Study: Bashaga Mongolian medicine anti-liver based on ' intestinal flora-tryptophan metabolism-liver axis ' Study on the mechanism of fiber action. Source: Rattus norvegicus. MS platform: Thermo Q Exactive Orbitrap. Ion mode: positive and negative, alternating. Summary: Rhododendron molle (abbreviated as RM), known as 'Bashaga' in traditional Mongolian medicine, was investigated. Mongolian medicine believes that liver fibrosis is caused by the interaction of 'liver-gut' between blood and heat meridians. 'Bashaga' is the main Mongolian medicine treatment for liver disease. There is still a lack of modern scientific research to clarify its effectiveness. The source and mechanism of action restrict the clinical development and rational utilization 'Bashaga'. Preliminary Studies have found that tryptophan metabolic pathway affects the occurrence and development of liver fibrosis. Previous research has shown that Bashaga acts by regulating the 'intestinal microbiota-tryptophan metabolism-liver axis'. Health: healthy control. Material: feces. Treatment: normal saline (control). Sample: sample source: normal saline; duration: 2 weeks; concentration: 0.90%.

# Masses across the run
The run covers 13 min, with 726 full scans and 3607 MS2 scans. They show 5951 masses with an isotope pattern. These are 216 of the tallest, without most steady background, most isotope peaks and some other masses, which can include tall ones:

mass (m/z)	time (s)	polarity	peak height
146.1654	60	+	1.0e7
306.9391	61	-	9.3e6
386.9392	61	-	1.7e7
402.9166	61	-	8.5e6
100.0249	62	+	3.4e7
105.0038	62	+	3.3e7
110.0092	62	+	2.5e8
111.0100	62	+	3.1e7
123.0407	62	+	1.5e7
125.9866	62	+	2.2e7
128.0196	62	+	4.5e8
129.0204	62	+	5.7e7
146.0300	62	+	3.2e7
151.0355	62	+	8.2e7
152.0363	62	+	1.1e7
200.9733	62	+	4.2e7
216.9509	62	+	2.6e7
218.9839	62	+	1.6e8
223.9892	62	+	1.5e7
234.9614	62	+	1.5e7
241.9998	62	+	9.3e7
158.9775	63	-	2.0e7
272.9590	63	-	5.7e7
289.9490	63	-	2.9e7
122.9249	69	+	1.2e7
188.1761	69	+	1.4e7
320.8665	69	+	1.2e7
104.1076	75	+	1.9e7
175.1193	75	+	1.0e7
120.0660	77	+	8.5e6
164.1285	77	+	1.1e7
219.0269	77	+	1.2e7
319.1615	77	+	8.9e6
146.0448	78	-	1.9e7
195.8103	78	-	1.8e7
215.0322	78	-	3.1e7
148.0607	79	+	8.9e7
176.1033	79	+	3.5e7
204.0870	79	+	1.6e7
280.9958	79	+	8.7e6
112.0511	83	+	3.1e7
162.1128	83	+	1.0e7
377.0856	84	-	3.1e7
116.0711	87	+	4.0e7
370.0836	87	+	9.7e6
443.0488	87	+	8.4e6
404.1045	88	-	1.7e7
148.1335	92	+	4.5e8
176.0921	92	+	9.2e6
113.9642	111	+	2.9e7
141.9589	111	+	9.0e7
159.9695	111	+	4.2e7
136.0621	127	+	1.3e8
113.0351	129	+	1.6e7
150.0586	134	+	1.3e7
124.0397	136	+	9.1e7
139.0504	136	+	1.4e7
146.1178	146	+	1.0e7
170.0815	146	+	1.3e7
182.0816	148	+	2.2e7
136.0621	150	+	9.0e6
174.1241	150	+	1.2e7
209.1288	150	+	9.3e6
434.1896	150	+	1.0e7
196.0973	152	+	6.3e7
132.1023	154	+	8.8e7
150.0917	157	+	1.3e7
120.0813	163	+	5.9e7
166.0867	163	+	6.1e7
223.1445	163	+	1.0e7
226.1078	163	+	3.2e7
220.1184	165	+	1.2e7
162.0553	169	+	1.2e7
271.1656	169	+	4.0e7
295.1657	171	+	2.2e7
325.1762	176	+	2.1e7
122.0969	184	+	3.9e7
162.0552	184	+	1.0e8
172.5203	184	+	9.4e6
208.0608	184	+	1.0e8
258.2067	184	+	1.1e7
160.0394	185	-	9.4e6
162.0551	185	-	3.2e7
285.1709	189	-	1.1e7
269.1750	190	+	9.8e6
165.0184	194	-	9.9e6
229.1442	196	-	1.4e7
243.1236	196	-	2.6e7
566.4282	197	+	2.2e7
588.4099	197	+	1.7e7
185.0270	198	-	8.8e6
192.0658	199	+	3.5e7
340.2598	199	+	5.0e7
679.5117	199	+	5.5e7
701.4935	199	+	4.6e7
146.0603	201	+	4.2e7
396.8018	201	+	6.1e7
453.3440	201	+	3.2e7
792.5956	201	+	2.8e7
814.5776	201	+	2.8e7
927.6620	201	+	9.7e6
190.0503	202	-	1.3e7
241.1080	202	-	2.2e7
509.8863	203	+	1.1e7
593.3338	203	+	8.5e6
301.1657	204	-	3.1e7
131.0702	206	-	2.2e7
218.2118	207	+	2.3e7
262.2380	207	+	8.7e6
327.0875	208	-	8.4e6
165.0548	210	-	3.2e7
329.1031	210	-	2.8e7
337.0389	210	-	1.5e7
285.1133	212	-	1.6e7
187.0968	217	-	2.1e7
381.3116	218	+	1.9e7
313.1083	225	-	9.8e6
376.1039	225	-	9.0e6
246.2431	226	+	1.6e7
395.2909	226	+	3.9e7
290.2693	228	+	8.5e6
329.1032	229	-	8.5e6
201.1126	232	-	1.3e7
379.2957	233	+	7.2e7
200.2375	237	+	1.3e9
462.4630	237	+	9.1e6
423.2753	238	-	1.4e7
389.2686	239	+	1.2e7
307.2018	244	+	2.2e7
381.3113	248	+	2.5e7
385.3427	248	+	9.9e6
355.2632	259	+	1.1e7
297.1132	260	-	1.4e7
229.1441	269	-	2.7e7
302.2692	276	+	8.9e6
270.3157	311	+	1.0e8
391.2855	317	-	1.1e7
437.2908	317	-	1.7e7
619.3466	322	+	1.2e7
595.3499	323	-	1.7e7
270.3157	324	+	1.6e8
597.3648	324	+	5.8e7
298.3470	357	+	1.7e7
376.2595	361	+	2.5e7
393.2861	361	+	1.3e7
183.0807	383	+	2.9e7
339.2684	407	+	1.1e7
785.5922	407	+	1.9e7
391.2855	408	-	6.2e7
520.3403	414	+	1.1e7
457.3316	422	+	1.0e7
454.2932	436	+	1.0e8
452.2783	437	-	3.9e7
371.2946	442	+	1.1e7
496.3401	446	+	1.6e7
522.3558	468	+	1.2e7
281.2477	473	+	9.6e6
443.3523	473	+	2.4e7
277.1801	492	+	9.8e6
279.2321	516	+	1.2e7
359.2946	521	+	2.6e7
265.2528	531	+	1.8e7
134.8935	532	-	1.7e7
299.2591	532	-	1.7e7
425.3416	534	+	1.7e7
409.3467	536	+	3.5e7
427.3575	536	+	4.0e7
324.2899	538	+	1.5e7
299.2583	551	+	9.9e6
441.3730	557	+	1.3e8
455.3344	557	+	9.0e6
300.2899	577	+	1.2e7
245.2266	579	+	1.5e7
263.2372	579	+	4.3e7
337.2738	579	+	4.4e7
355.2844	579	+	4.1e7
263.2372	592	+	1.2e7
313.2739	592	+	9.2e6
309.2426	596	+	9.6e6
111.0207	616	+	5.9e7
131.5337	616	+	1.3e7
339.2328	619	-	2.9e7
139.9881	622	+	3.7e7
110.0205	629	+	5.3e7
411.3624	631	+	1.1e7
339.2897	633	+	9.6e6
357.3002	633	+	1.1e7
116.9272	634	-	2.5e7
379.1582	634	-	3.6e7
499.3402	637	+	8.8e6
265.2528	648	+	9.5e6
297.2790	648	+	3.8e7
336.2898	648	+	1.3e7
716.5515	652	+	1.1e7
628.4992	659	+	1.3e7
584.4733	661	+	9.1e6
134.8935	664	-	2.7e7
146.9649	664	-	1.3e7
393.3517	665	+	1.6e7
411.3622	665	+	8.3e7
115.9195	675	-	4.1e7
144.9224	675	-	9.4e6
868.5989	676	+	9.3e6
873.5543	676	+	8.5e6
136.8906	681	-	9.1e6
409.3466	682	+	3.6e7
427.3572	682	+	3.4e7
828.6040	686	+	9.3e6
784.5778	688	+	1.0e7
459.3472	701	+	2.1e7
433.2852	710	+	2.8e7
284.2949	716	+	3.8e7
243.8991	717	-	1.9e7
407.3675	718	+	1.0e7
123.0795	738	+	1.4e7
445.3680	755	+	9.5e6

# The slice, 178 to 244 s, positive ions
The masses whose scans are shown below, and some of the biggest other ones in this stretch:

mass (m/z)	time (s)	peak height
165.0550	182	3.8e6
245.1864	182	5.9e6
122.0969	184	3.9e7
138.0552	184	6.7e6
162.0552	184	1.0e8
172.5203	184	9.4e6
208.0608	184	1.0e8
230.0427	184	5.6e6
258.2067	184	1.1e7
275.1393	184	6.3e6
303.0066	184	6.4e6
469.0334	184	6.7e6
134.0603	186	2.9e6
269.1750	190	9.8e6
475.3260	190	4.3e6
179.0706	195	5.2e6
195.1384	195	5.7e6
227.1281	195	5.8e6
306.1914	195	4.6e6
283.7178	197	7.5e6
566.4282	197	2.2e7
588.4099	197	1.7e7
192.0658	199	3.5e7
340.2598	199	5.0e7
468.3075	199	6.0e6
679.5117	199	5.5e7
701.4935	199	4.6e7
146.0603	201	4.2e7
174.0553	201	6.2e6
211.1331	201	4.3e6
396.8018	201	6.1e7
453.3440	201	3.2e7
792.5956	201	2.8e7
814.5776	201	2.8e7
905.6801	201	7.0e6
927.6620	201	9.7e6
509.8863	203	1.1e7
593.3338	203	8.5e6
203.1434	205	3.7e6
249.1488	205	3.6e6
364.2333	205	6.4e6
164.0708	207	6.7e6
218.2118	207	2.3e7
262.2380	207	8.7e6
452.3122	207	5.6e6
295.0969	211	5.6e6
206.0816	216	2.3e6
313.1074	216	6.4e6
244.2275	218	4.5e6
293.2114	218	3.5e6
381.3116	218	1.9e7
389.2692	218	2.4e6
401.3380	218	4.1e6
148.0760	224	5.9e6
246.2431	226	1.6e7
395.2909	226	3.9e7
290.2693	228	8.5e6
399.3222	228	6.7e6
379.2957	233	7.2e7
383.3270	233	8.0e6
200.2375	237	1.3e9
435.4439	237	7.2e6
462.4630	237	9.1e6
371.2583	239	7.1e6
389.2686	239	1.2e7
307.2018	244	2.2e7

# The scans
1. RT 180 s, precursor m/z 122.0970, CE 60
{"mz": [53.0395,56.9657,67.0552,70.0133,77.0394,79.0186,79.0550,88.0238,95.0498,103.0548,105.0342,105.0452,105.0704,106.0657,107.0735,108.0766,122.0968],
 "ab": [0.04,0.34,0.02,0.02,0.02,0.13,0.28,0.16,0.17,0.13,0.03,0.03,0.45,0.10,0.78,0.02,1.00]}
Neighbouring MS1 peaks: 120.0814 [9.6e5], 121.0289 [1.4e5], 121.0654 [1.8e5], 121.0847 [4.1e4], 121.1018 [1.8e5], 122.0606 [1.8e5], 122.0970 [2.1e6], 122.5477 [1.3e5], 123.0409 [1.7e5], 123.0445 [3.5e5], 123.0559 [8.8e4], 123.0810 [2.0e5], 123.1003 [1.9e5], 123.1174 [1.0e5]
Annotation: Likely formula C8H11N ([M+H]+, ion C8H12N+). Class: Benzene and substituted derivatives.
Structure candidates for C8H11N [M+H]+, most likely first:
2,5-Xylidine, Cc1ccc(C)c(N)c1, p=0.29
2,3-Xylidine, Cc1cccc(N)c1C, p=0.11
2,6-Xylidine, Cc1cccc(C)c1N, p=0.08
3,5-Xylidine, Cc1cc(C)cc(N)c1, p=0.06
2,4-Dimethylaniline, Cc1ccc(N)c(C)c1, p=0.05
something else, p=0.41
Assigned peaks:
53.0395 C4H5+
79.0550 C6H7+
105.0704 C8H9+
106.0657 C7H8N+
107.0735 C7H9N+•
122.0968 C8H12N+ precursor

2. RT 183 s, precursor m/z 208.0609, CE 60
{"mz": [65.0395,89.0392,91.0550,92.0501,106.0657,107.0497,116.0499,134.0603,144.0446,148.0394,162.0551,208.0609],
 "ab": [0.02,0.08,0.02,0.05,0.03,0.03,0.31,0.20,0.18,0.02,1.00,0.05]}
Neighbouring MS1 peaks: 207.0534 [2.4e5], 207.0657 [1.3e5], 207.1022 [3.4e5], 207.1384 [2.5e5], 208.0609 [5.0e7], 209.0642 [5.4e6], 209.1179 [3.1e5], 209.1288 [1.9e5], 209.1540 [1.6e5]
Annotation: Likely formula C10H9NO4 ([M+H]+, ion C10H10NO4+). Class: Indoles and derivatives.
Structure candidates for C10H9NO4 [M+H]+, most likely first:
2-(7-hydroxy-2-oxo-1,3-dihydroindol-3-yl)acetic acid, O=C(O)CC1C(=O)Nc2c(O)cccc21, p=0.14
2-(6-hydroxy-2-oxo-1,3-dihydroindol-3-yl)acetic acid, O=C(O)CC1C(=O)Nc2cc(O)ccc21, p=0.05
2-(5-hydroxy-2-oxo-1,3-dihydroindol-3-yl)acetic acid, O=C(O)CC1C(=O)Nc2ccc(O)cc21 (in silico), p=0.03
something else, p=0.78
Assigned peaks:
89.0392 C7H5+
92.0501 C6H6N+
116.0499 C8H6N+
134.0603 C8H8NO+
144.0446 C9H6NO+
162.0551 C9H8NO2+
208.0609 C10H10NO4+ precursor

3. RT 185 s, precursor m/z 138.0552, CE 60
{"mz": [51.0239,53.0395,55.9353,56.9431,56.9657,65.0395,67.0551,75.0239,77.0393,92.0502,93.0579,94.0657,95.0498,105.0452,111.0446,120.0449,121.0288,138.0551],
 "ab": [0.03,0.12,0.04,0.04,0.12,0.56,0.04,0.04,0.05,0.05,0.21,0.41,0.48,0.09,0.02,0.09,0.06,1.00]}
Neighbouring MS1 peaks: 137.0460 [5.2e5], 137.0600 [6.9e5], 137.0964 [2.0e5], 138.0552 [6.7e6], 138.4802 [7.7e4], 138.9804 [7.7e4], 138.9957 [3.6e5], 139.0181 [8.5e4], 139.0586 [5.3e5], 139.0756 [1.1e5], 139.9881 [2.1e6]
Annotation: Composition C7H8NO2+; not identified further. Class: Benzene and substituted derivatives.
Assigned peaks:
51.0239 C4H3+
53.0395 C4H5+
65.0395 C5H5+
67.0551 C5H7+
77.0393 C6H5+
92.0502 C6H6N+
93.0579 C6H7N+•
94.0657 C6H8N+
95.0498 C6H7O+
111.0446 C6H7O2+
120.0449 C7H6NO+
121.0288 C7H5O2+
138.0551 C7H8NO2+ precursor

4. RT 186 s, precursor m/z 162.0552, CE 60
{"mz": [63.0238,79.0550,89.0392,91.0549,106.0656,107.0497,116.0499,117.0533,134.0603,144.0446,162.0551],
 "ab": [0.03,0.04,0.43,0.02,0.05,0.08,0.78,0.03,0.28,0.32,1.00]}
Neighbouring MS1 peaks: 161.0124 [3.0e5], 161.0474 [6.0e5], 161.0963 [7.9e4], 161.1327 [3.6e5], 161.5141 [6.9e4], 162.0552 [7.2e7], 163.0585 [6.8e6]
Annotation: Elutes with scan 2, whose fragments include this mass, so it may be a piece broken off in the ion source. Going by this scan only: Composition C9H8NO2+; not identified further. Class: Quinolines and derivatives. Possibly formed in the source.
Assigned peaks:
79.0550 C6H7+
89.0392 C7H5+
106.0656 C7H8N+
107.0497 C7H7O+
116.0499 C8H6N+
134.0603 C8H8NO+
144.0446 C9H6NO+
162.0551 C9H8NO2+ precursor

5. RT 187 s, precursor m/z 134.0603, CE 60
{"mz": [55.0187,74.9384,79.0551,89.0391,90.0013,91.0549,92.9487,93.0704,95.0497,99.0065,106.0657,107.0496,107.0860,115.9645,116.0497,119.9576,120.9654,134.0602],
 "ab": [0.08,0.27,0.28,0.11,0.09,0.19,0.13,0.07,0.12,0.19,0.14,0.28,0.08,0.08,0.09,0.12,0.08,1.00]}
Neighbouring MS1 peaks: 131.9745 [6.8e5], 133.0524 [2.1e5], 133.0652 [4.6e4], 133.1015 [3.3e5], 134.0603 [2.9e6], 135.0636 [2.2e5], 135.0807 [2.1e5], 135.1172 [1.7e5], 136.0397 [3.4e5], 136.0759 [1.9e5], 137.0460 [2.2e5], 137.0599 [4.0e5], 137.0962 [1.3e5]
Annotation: Elutes with scan 2, whose fragments include this mass, so it may be a piece broken off in the ion source. Without that clue: Composition C8H8NO+; not identified further.
Structure candidates, most likely first:
1,2,3,6-Tetrahydrophthalimide, O=C1NC(=O)C2CC=CCC12 as [M+H-H2O]+, p=0.06
Mandelonitrile, N#CC(O)c1ccccc1 as [M+H]+, p=0.06
something else, p=0.88
Assigned peaks:
55.0187 C3H3O+
79.0551 C6H7+
89.0391 C7H5+
91.0549 C7H7+
95.0497 C6H7O+
106.0657 C7H8N+
107.0496 C7H7O+
116.0497 C8H6N+
134.0602 C8H8NO+ precursor

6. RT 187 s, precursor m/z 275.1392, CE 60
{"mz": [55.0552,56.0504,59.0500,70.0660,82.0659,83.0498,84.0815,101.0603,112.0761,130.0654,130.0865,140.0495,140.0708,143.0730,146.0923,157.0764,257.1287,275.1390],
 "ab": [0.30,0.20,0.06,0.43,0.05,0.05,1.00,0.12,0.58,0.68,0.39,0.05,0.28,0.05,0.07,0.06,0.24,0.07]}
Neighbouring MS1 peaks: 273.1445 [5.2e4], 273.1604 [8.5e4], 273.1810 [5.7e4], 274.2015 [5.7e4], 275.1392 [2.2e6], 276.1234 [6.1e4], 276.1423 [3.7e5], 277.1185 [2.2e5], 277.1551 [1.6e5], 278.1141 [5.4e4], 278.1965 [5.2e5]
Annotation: Likely formula C15H18N2O3 ([M+H]+, ion C15H19N2O3+). Class: Indoles and derivatives.
Structure candidates for C15H18N2O3 [M+H]+, most likely first:
O=C(O)CCCCNCC(=O)c1c[nH]c2ccccc12 (in silico), p=0.22
something else, p=0.78
Assigned peaks:
55.0552 C4H7+
56.0504 C3H6N+
59.0500 C3H7O+
70.0660 C4H8N+
82.0659 C5H8N+
83.0498 C5H7O+
84.0815 C5H10N+
101.0603 C5H9O2+
112.0761 C6H10NO+
130.0654 C9H8N+
130.0865 C6H12NO2+
140.0495 C10H6N+
140.0708 C7H10NO2+
157.0764 C10H9N2+
275.1390 C15H19N2O3+ precursor

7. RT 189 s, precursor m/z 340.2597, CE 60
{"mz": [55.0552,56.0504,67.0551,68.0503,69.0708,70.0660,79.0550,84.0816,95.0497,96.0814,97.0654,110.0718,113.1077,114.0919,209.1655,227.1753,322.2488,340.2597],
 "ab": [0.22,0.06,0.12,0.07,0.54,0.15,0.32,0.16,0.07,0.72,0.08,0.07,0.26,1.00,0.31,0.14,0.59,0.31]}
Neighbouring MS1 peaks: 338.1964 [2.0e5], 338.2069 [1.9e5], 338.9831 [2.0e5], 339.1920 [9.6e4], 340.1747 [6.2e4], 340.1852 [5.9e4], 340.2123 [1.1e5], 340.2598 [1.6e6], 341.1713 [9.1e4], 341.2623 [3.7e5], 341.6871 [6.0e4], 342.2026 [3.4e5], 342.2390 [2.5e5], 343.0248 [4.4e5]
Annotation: Tentatively O=C1CCCCCNC(=O)CCCCCNC(=O)CCCCCN1 (C18H33N3O3, [M+H]+).
Structure candidates for C18H33N3O3 [M+H]+, most likely first:
O=C1CCCCCNC(=O)CCCCCNC(=O)CCCCCN1, p=0.51
5-[4,6-bis(5-hydroxypentyl)-1,3,5-triazin-2-yl]pentan-1-ol, OCCCCCc1nc(CCCCCO)nc(CCCCCO)n1, p=0.09
something else, p=0.40
Assigned peaks:
55.0552 C4H7+
56.0504 C3H6N+
67.0551 C5H7+
68.0503 C4H6N+
69.0708 C5H9+
70.0660 C4H8N+
79.0550 C6H7+
84.0816 C5H10N+
95.0497 C6H7O+
96.0814 C6H10N+
97.0654 C6H9O+
110.0718 C5H8N3+
113.1077 C6H13N2+
114.0919 C6H12NO+
209.1655 C12H21N2O+
340.2597 C18H34N3O3+ precursor

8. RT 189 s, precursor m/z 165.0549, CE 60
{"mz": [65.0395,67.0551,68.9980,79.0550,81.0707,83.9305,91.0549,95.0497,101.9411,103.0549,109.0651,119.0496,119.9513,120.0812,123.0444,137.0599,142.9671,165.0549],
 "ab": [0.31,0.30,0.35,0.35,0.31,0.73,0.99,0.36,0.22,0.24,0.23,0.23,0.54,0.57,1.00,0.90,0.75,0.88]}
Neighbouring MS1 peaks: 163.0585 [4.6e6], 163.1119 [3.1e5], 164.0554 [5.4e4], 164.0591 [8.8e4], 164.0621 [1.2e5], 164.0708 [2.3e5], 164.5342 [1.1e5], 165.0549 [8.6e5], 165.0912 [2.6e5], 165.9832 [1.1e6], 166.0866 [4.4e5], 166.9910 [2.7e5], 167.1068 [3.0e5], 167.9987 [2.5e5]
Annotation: Level 4: C9H9O3+.
Assigned peaks:
65.0395 C5H5+
67.0551 C5H7+
68.9980 C3HO2+
79.0550 C6H7+
81.0707 C6H9+
91.0549 C7H7+
95.0497 C6H7O+
103.0549 C8H7+
109.0651 C7H9O+
119.0496 C8H7O+
123.0444 C7H7O2+
137.0599 C8H9O2+
165.0549 C9H9O3+ precursor

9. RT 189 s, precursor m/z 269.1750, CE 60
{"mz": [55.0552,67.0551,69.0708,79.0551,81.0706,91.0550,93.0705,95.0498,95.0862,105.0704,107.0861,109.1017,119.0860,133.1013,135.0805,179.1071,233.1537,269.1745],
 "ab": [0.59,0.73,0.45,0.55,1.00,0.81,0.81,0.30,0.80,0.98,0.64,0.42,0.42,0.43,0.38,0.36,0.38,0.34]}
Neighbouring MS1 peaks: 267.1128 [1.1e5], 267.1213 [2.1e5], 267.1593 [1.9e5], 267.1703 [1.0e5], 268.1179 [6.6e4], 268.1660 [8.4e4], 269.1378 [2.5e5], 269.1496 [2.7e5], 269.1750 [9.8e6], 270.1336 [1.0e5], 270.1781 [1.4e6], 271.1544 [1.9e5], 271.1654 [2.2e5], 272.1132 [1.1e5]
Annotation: Composition C15H25O4+; not identified further.
Assigned peaks:
55.0552 C4H7+
67.0551 C5H7+
69.0708 C5H9+
79.0551 C6H7+
81.0706 C6H9+
91.0550 C7H7+
93.0705 C7H9+
95.0498 C6H7O+
95.0862 C7H11+
105.0704 C8H9+
107.0861 C8H11+
109.1017 C8H13+
119.0860 C9H11+
133.1013 C10H13+
135.0805 C9H11O+
179.1071 C11H15O2+
269.1745 C15H25O4+ precursor

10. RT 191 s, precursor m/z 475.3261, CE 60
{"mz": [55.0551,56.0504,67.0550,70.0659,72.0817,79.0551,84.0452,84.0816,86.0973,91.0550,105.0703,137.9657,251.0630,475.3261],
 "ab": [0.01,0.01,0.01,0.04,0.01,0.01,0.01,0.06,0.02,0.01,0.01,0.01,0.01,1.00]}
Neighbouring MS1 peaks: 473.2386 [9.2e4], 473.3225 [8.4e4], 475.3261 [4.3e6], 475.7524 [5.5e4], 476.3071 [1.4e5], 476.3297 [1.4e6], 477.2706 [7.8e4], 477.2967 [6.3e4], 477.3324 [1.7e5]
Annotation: Likely O=C1CCCCCNC(=O)CCCCCNC(=O)CCCCCNC(=O)CCCCCN1 (C24H44N4O4, [M+Na]+). Class: Lactams. Another ion of the same compound would help confirm this.
Assigned peaks:
55.0551 C4H7+
56.0504 C3H6N+
67.0550 C5H7+
70.0659 C4H8N+
72.0817 C4H10N+
79.0551 C6H7+
84.0452 C4H6NO+
84.0816 C5H10N+
86.0973 C5H12N+
91.0550 C7H7+
105.0703 C8H9+
475.3261 C24H44N4NaO4+ precursor

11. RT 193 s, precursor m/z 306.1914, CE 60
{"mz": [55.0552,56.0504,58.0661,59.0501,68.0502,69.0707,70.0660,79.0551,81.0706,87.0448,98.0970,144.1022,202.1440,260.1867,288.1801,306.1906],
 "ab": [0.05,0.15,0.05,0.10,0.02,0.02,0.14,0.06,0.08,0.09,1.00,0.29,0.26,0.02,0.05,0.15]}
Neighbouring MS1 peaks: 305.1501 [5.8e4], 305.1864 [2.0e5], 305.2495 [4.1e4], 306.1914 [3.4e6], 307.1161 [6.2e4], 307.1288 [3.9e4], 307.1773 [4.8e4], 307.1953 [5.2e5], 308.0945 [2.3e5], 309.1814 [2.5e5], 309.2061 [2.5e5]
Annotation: Likely formula C14H27NO6 ([M+H]+, ion C14H28NO6+). Class: Carboxylic acids and derivatives.
Assigned peaks:
55.0552 C4H7+
56.0504 C3H6N+
58.0661 C3H8N+
59.0501 C3H7O+
70.0660 C4H8N+
79.0551 C6H7+
81.0706 C6H9+
87.0448 C4H7O2+
98.0970 C6H12N+
144.1022 C7H14NO2+
202.1440 C10H20NO3+
306.1906 C14H28NO6+ precursor

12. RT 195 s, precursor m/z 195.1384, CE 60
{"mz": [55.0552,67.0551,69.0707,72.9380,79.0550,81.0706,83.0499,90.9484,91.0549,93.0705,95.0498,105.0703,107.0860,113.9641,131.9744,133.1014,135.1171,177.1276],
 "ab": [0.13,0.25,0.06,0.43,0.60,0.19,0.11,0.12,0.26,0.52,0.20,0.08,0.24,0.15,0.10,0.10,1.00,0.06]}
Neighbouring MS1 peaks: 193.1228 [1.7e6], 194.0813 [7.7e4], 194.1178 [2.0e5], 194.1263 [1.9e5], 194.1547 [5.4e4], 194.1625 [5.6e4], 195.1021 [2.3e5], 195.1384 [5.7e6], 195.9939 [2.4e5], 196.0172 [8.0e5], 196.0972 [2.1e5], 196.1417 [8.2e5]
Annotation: Composition C12H19O2+; not identified further.
Assigned peaks:
55.0552 C4H7+
67.0551 C5H7+
69.0707 C5H9+
79.0550 C6H7+
81.0706 C6H9+
83.0499 C5H7O+
91.0549 C7H7+
93.0705 C7H9+
95.0498 C6H7O+
105.0703 C8H9+
107.0860 C8H11+
133.1014 C10H13+
135.1171 C10H15+
177.1276 C12H17O+

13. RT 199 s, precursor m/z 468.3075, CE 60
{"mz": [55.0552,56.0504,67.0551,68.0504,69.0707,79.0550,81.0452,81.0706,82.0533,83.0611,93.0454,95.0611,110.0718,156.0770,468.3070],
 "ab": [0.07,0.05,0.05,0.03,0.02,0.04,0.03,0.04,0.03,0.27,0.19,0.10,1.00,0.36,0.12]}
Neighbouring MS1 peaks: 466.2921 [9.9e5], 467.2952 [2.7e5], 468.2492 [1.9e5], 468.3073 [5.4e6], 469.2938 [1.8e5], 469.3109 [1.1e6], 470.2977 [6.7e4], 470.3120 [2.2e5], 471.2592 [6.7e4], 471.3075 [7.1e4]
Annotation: Composition C24H42N3O6+; not identified further. Class: Carboxylic acids and derivatives.
Assigned peaks:
55.0552 C4H7+
56.0504 C3H6N+
67.0551 C5H7+
83.0611 C4H7N2+
93.0454 C5H5N2+
95.0611 C5H7N2+
110.0718 C5H8N3+
156.0770 C6H10N3O2+
468.3070 C24H42N3O6+ precursor

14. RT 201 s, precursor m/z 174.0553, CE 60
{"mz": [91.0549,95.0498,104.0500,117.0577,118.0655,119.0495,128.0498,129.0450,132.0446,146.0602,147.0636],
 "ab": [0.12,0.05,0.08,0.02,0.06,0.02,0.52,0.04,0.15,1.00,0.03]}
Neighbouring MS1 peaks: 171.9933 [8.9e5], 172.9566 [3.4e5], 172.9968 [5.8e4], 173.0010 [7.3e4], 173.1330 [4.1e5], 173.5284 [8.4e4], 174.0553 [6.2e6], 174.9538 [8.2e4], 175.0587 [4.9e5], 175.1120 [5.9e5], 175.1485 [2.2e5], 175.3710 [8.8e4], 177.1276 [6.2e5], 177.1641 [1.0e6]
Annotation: Composition C10H8NO2+; not identified further. Class: Indoles and derivatives.
Assigned peaks:
91.0549 C7H7+
104.0500 C7H6N+
118.0655 C8H8N+
128.0498 C9H6N+
132.0446 C8H6NO+
146.0602 C9H8NO+

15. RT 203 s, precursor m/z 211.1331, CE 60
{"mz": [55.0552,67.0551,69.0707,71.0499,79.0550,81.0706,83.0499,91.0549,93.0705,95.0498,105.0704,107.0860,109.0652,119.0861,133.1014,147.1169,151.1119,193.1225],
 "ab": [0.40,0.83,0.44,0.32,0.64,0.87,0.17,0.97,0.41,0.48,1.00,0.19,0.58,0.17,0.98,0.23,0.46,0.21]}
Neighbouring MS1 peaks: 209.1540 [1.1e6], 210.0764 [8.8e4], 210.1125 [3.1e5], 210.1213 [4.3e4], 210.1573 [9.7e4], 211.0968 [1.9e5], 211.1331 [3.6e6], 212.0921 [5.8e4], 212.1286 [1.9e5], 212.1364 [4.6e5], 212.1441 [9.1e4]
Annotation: C12H18O3, seen as [M+H]+. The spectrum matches Jasmonic acid, CCC=CCC1C(=O)CCC1CC(=O)O (MSI level 2). Class: Fatty Acyls.
Assigned peaks:
55.0552 C4H7+ (*C=CCC)
67.0551 C5H7+
69.0707 C5H9+ (*CC=CCC)
71.0499 C4H7O+
79.0550 C6H7+
81.0706 C6H9+
83.0499 C5H7O+
91.0549 C7H7+
93.0705 C7H9+
95.0498 C6H7O+
105.0704 C8H9+
107.0860 C8H11+
109.0652 C7H9O+
119.0861 C9H11+
133.1014 C10H13+
147.1169 C11H15+
151.1119 C10H15O+ (*C1CCC(=O)C1CC=CCC)

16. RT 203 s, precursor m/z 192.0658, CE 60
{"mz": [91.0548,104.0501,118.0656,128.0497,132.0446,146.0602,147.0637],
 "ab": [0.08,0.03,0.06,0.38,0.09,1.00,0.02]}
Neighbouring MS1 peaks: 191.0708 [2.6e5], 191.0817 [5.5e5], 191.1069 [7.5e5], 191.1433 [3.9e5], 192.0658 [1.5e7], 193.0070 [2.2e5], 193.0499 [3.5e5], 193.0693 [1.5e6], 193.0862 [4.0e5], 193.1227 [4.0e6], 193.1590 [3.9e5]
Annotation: (2-oxo-2,3-dihydro-1H-indol-3-yl)acetic acid, C10H9NO3, [M+H]+, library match (level 2). SMILES O=C(O)CC1C(=O)Nc2ccccc21 The spectrum does not separate it from 2-oxo-1,2,3,4-tetrahydroquinoline-4-carboxylic acid (O=C1CC(C(=O)O)c2ccccc2N1). Class: Organoheterocyclic compounds > Indoles and derivatives.
Assigned peaks:
91.0548 C7H7+
104.0501 C7H6N+
118.0656 C8H8N+
128.0497 C9H6N+
132.0446 C8H6NO+
146.0602 C9H8NO+

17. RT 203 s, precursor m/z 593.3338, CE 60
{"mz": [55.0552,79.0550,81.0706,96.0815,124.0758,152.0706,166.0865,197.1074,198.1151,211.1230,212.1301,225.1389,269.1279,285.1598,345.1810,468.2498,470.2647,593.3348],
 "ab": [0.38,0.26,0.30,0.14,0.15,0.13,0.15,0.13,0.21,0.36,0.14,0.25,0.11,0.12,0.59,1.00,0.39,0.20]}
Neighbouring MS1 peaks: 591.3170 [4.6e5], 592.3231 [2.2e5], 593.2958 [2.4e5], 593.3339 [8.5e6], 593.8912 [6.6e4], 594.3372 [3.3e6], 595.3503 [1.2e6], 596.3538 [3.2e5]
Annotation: Likely formula C33H44N4O6 ([M+H]+, ion C33H45N4O6+).

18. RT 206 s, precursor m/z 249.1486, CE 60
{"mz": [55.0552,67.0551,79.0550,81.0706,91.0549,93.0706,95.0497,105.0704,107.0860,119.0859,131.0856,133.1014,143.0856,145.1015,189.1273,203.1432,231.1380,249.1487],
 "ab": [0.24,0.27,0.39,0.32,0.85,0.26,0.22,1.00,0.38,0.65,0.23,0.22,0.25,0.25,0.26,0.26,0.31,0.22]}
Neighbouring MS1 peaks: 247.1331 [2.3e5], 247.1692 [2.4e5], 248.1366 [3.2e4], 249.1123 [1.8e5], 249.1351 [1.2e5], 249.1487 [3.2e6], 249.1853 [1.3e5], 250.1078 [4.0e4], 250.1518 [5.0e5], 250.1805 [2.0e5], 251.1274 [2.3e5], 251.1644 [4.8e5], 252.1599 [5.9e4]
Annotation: Composition C15H21O3+; not identified further.
Assigned peaks:
55.0552 C4H7+
67.0551 C5H7+
79.0550 C6H7+
81.0706 C6H9+
91.0549 C7H7+
93.0706 C7H9+
95.0497 C6H7O+
105.0704 C8H9+
107.0860 C8H11+
119.0859 C9H11+
131.0856 C10H11+
133.1014 C10H13+
143.0856 C11H11+
145.1015 C11H13+
249.1487 C15H21O3+ precursor

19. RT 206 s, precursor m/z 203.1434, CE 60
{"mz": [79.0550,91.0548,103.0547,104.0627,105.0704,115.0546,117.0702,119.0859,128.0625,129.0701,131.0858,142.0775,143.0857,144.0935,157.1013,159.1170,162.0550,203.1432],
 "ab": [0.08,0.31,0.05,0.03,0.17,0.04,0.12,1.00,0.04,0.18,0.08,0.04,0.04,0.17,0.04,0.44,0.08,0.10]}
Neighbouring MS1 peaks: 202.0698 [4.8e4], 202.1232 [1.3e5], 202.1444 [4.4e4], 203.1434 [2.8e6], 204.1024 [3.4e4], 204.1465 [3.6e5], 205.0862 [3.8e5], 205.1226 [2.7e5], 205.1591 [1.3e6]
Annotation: Composition C14H19O+; not identified further.
Assigned peaks:
79.0550 C6H7+
91.0548 C7H7+
103.0547 C8H7+
105.0704 C8H9+
117.0702 C9H9+
119.0859 C9H11+
129.0701 C10H9+
131.0858 C10H11+
143.0857 C11H11+
144.0935 C11H12+•
159.1170 C12H15+
203.1432 C14H19O+ precursor

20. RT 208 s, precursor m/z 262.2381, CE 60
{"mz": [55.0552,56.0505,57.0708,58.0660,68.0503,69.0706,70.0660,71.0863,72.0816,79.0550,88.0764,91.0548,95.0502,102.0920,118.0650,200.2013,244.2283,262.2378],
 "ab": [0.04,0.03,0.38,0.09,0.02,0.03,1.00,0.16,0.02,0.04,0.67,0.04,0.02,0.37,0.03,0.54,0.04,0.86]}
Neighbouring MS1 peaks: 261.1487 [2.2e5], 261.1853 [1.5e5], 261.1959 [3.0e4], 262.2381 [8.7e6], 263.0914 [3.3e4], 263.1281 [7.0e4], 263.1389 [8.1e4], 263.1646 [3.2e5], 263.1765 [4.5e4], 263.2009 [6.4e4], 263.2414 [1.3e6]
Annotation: Composition C14H32NO3+; not identified further. Class: Organonitrogen compounds.
Assigned peaks:
55.0552 C4H7+
57.0708 C4H9+
58.0660 C3H8N+
70.0660 C4H8N+
71.0863 C5H11+
79.0550 C6H7+
88.0764 C4H10NO+
91.0548 C7H7+
102.0920 C5H12NO+
200.2013 C12H26NO+
262.2378 C14H32NO3+ precursor

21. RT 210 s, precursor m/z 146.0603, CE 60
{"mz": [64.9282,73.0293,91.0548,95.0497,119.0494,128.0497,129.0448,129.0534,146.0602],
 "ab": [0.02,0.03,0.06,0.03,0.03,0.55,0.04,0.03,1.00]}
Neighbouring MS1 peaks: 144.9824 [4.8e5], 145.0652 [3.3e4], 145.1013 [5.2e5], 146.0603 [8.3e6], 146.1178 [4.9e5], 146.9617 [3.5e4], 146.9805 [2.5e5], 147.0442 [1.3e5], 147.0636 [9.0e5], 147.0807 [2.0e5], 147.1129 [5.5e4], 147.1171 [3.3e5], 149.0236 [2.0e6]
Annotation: Appears at about the same time as scan 16, whose fragments include this mass, so it may be a piece broken off in the ion source. Without that clue: Composition C9H8NO+; not identified further. Class: Isoquinolines and derivatives.
Assigned peaks:
91.0548 C7H7+
119.0494 C8H7O+
128.0497 C9H6N+
146.0602 C9H8NO+ precursor

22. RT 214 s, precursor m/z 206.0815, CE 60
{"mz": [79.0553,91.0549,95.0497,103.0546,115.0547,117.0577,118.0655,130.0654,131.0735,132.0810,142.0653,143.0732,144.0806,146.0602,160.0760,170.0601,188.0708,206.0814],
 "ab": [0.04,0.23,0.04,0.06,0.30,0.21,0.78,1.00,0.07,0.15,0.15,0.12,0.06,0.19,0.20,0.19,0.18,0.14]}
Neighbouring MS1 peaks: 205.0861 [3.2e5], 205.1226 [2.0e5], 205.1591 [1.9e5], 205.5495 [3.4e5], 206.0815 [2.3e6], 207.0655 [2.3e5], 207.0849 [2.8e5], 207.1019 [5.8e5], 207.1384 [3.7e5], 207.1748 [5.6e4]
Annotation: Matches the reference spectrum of Indolelactic acid. Formula C11H11NO3, ion [M+H]+, structure O=C(O)C(O)Cc1c[nH]c2ccccc12. Belongs to Indoles and derivatives.
Assigned peaks:
91.0549 C7H7+
103.0546 C8H7+
115.0547 C9H7+
117.0577 C8H7N+•
118.0655 C8H8N+ (*c1c[nH]c2ccccc12)
130.0654 C9H8N+ indolylmethyl (quinolinium)
132.0810 C9H10N+ (*Cc1c[nH]c2ccccc12)
142.0653 C10H8N+
143.0732 C10H9N+•
144.0806 C10H10N+
146.0602 C9H8NO+
160.0760 C10H10NO+
170.0601 C11H8NO+
188.0708 C11H10NO2+
206.0814 C11H12NO3+ precursor

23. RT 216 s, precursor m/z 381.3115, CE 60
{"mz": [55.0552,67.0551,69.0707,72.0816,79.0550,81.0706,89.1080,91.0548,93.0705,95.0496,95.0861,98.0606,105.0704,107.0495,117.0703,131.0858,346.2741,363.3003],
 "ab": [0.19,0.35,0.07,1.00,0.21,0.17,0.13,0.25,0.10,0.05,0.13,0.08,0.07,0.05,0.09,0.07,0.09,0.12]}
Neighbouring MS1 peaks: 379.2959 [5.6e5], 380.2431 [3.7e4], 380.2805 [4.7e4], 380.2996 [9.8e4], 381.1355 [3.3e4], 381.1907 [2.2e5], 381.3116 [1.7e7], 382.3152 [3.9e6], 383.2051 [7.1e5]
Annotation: Likely formula C22H40N2O3 ([M+H]+, ion C22H41N2O3+).
Assigned peaks:
55.0552 C4H7+
67.0551 C5H7+
69.0707 C5H9+
72.0816 C4H10N+
79.0550 C6H7+
81.0706 C6H9+
89.1080 C4H13N2+
91.0548 C7H7+
93.0705 C7H9+
95.0496 C6H7O+
95.0861 C7H11+
98.0606 C5H8NO+
105.0704 C8H9+
107.0495 C7H7O+
117.0703 C9H9+
131.0858 C10H11+

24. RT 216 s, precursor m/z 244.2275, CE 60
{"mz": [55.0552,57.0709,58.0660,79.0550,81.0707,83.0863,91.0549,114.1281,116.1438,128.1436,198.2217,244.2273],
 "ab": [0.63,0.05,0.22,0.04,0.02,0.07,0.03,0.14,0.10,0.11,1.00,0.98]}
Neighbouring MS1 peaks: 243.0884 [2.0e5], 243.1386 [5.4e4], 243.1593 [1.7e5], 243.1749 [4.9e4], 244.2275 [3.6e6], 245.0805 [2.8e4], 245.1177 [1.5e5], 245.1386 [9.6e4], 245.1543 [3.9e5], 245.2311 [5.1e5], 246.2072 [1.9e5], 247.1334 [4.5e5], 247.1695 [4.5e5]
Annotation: Likely formula C14H29NO2 ([M+H]+, ion C14H30NO2+). Class: Carboxylic acids and derivatives.
Structure candidates for C14H29NO2 [M+H]+, most likely first:
2-Amino-tetradecanoic acid, CCCCCCCCCCCCC(N)C(=O)O, p=0.08
2-(dimethylamino)-2-pentylheptanoic acid, CCCCCC(CCCCC)(C(=O)O)N(C)C, p=0.04
something else, p=0.88
Assigned peaks:
55.0552 C4H7+
57.0709 C4H9+
58.0660 C3H8N+
83.0863 C6H11+
114.1281 C7H16N+
116.1438 C7H18N+
128.1436 C8H18N+
244.2273 C14H30NO2+ precursor

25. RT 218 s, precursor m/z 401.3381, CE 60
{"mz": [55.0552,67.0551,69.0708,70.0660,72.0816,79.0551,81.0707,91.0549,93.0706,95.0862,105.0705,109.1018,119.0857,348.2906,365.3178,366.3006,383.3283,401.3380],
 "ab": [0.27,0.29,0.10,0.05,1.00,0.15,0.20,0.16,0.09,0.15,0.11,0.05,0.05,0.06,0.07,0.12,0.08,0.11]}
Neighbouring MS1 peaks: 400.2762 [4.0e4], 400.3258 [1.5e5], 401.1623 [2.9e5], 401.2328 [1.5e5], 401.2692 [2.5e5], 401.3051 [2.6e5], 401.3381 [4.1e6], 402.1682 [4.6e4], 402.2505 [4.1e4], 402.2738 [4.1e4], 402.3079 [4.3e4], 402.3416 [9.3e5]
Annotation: Likely formula C22H44N2O4 ([M+H]+, ion C22H45N2O4+).
Assigned peaks:
55.0552 C4H7+
67.0551 C5H7+
69.0708 C5H9+
70.0660 C4H8N+
72.0816 C4H10N+
79.0551 C6H7+
81.0707 C6H9+
91.0549 C7H7+
93.0706 C7H9+
95.0862 C7H11+
105.0705 C8H9+
109.1018 C8H13+
119.0857 C9H11+
348.2906 C22H38NO2+
365.3178 C22H41N2O2+
383.3283 C22H43N2O3+
401.3380 C22H45N2O4+ precursor

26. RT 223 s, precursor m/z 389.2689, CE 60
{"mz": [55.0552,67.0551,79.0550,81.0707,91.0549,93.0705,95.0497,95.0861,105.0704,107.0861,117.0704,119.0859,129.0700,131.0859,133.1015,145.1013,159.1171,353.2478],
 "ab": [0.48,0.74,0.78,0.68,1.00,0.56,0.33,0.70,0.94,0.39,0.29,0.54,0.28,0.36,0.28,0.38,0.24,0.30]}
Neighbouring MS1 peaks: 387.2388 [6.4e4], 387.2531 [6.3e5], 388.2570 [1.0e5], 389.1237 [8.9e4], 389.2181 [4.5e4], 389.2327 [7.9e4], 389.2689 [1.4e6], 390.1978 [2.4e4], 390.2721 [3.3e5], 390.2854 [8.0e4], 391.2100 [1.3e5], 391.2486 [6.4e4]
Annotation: Composition C24H37O4+; not identified further.
Assigned peaks:
55.0552 C4H7+
67.0551 C5H7+
79.0550 C6H7+
81.0707 C6H9+
91.0549 C7H7+
93.0705 C7H9+
95.0497 C6H7O+
95.0861 C7H11+
105.0704 C8H9+
107.0861 C8H11+
117.0704 C9H9+
119.0859 C9H11+
129.0700 C10H9+
131.0859 C10H11+
133.1015 C10H13+
145.1013 C11H13+
159.1171 C12H15+

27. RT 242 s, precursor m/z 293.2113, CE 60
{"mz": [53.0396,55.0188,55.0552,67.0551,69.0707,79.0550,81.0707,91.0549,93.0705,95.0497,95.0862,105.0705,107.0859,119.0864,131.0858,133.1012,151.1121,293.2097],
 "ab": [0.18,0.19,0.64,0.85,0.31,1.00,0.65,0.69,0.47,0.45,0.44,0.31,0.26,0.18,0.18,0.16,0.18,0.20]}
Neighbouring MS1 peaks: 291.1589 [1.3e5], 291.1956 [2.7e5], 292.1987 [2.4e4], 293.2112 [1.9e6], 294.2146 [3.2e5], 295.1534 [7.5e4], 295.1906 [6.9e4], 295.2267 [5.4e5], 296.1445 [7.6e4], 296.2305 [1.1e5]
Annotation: Composition C18H29O3+; not identified further.
Assigned peaks:
53.0396 C4H5+
55.0188 C3H3O+
55.0552 C4H7+
67.0551 C5H7+
69.0707 C5H9+
79.0550 C6H7+
81.0707 C6H9+
91.0549 C7H7+
93.0705 C7H9+
95.0497 C6H7O+
95.0862 C7H11+
105.0705 C8H9+
107.0859 C8H11+
119.0864 C9H11+
131.0858 C10H11+
133.1012 C10H13+
151.1121 C10H15O+
293.2097 C18H29O3+ precursor

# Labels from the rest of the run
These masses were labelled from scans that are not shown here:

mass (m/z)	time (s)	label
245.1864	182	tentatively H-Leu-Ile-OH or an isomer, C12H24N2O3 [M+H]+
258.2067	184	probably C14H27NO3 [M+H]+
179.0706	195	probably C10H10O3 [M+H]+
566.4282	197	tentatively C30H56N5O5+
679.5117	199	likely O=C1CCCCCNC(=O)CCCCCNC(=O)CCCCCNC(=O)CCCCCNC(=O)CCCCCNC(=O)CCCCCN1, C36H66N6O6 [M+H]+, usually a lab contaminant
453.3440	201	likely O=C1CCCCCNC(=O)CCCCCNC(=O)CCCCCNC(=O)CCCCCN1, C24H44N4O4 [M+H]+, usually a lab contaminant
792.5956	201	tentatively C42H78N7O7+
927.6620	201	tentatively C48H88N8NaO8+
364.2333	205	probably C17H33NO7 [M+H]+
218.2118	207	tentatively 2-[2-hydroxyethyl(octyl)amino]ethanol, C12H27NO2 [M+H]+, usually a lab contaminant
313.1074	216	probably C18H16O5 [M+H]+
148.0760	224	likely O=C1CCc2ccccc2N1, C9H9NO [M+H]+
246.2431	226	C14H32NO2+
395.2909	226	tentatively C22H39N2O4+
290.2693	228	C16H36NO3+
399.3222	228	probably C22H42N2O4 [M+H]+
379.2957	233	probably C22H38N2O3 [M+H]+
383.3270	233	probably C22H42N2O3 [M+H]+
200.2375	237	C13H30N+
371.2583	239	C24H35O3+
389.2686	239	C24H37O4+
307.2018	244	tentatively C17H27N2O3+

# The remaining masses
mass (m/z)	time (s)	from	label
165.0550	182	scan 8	C9H9O3+
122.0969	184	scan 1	probably C8H11N [M+H]+
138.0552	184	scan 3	C7H8NO2+
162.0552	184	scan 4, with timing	C9H8NO2+, probably an in-source fragment of the molecule that gives 208.0608 (C10H9NO4)
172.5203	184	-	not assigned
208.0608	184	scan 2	probably C10H9NO4 [M+H]+
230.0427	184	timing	probably [M+Na]+ of the molecule that gives 208.0608 (C10H9NO4)
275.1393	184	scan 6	probably C15H18N2O3 [M+H]+
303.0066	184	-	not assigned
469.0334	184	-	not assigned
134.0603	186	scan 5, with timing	C8H8NO+, probably an in-source fragment of the molecule that gives 208.0608 (C10H9NO4)
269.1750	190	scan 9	C15H25O4+
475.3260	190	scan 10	likely O=C1CCCCCNC(=O)CCCCCNC(=O)CCCCCNC(=O)CCCCCN1, C24H44N4O4 [M+Na]+, usually a lab contaminant
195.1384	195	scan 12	C12H19O2+
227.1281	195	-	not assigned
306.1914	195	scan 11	probably C14H27NO6 [M+H]+
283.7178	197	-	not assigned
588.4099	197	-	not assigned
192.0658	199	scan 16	putatively (2-oxo-2,3-dihydro-1H-indol-3-yl)acetic acid or an isomer, C10H9NO3 [M+H]+
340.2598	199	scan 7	tentatively O=C1CCCCCNC(=O)CCCCCNC(=O)CCCCCN1, C18H33N3O3 [M+H]+, usually a lab contaminant
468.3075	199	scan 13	C24H42N3O6+
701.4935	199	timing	probably [M+Na]+ of the molecule that gives 679.5117 (C36H66N6O6), usually a lab contaminant
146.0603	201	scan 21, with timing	C9H8NO+, probably an in-source fragment of the molecule that gives 192.0658 (putatively (2-oxo-2,3-dihydro-1H-indol-3-yl)acetic acid or an isomer)
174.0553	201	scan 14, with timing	probably [M+H-H2O]+ of the molecule that gives 192.0658 (putatively (2-oxo-2,3-dihydro-1H-indol-3-yl)acetic acid or an isomer)
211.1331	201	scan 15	putatively Jasmonic acid, C12H18O3 [M+H]+
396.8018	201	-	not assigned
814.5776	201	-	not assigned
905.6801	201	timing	probably [2M+H]+ of the molecule that gives 453.3440 (likely O=C1CCCCCNC(=O)CCCCCNC(=O)CCCCCNC(=O)CCCCCN1), usually a lab contaminant
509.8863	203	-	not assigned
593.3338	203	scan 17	probably C33H44N4O6 [M+H]+
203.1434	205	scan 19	C14H19O+
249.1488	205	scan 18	C15H21O3+
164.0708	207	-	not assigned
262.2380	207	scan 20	C14H32NO3+
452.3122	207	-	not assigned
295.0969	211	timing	probably [M+H-H2O]+ of the molecule that gives 313.1074 (C18H16O5)
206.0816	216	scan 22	putatively Indolelactic acid, C11H11NO3 [M+H]+
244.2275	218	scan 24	probably C14H29NO2 [M+H]+
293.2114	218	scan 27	C18H29O3+
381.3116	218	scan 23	probably C22H40N2O3 [M+H]+
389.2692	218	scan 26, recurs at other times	C24H37O4+ (perhaps background, or a peak's tail)
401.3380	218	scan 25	probably C22H44N2O4 [M+H]+
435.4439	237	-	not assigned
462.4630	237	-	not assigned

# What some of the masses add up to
- At 184 s, 4 masses probably come from one molecule, C10H9NO4: 208.0608 [M+H]+, 230.0427 [M+Na]+, 134.0603 fragment and 162.0552 fragment.
- At 199 s, 3 masses probably come from one molecule, putatively (2-oxo-2,3-dihydro-1H-indol-3-yl)acetic acid or an isomer (C10H9NO3): 192.0658 [M+H]+, 174.0553 [M+H-H2O]+ and 146.0603 fragment.
- At 199 s, 2 masses probably come from one molecule, likely O=C1CCCCCNC(=O)CCCCCNC(=O)CCCCCNC(=O)CCCCCNC(=O)CCCCCNC(=O)CCCCCN1 (C36H66N6O6), usually a lab contaminant: 679.5117 [M+H]+ and 701.4935 [M+Na]+.
- At 201 s, 2 masses probably come from one molecule, likely O=C1CCCCCNC(=O)CCCCCNC(=O)CCCCCNC(=O)CCCCCN1 (C24H44N4O4), usually a lab contaminant: 453.3440 [M+H]+ and 905.6801 [2M+H]+.
- At 216 s, 2 masses probably come from one molecule, C18H16O5: 313.1074 [M+H]+ and 295.0969 [M+H-H2O]+.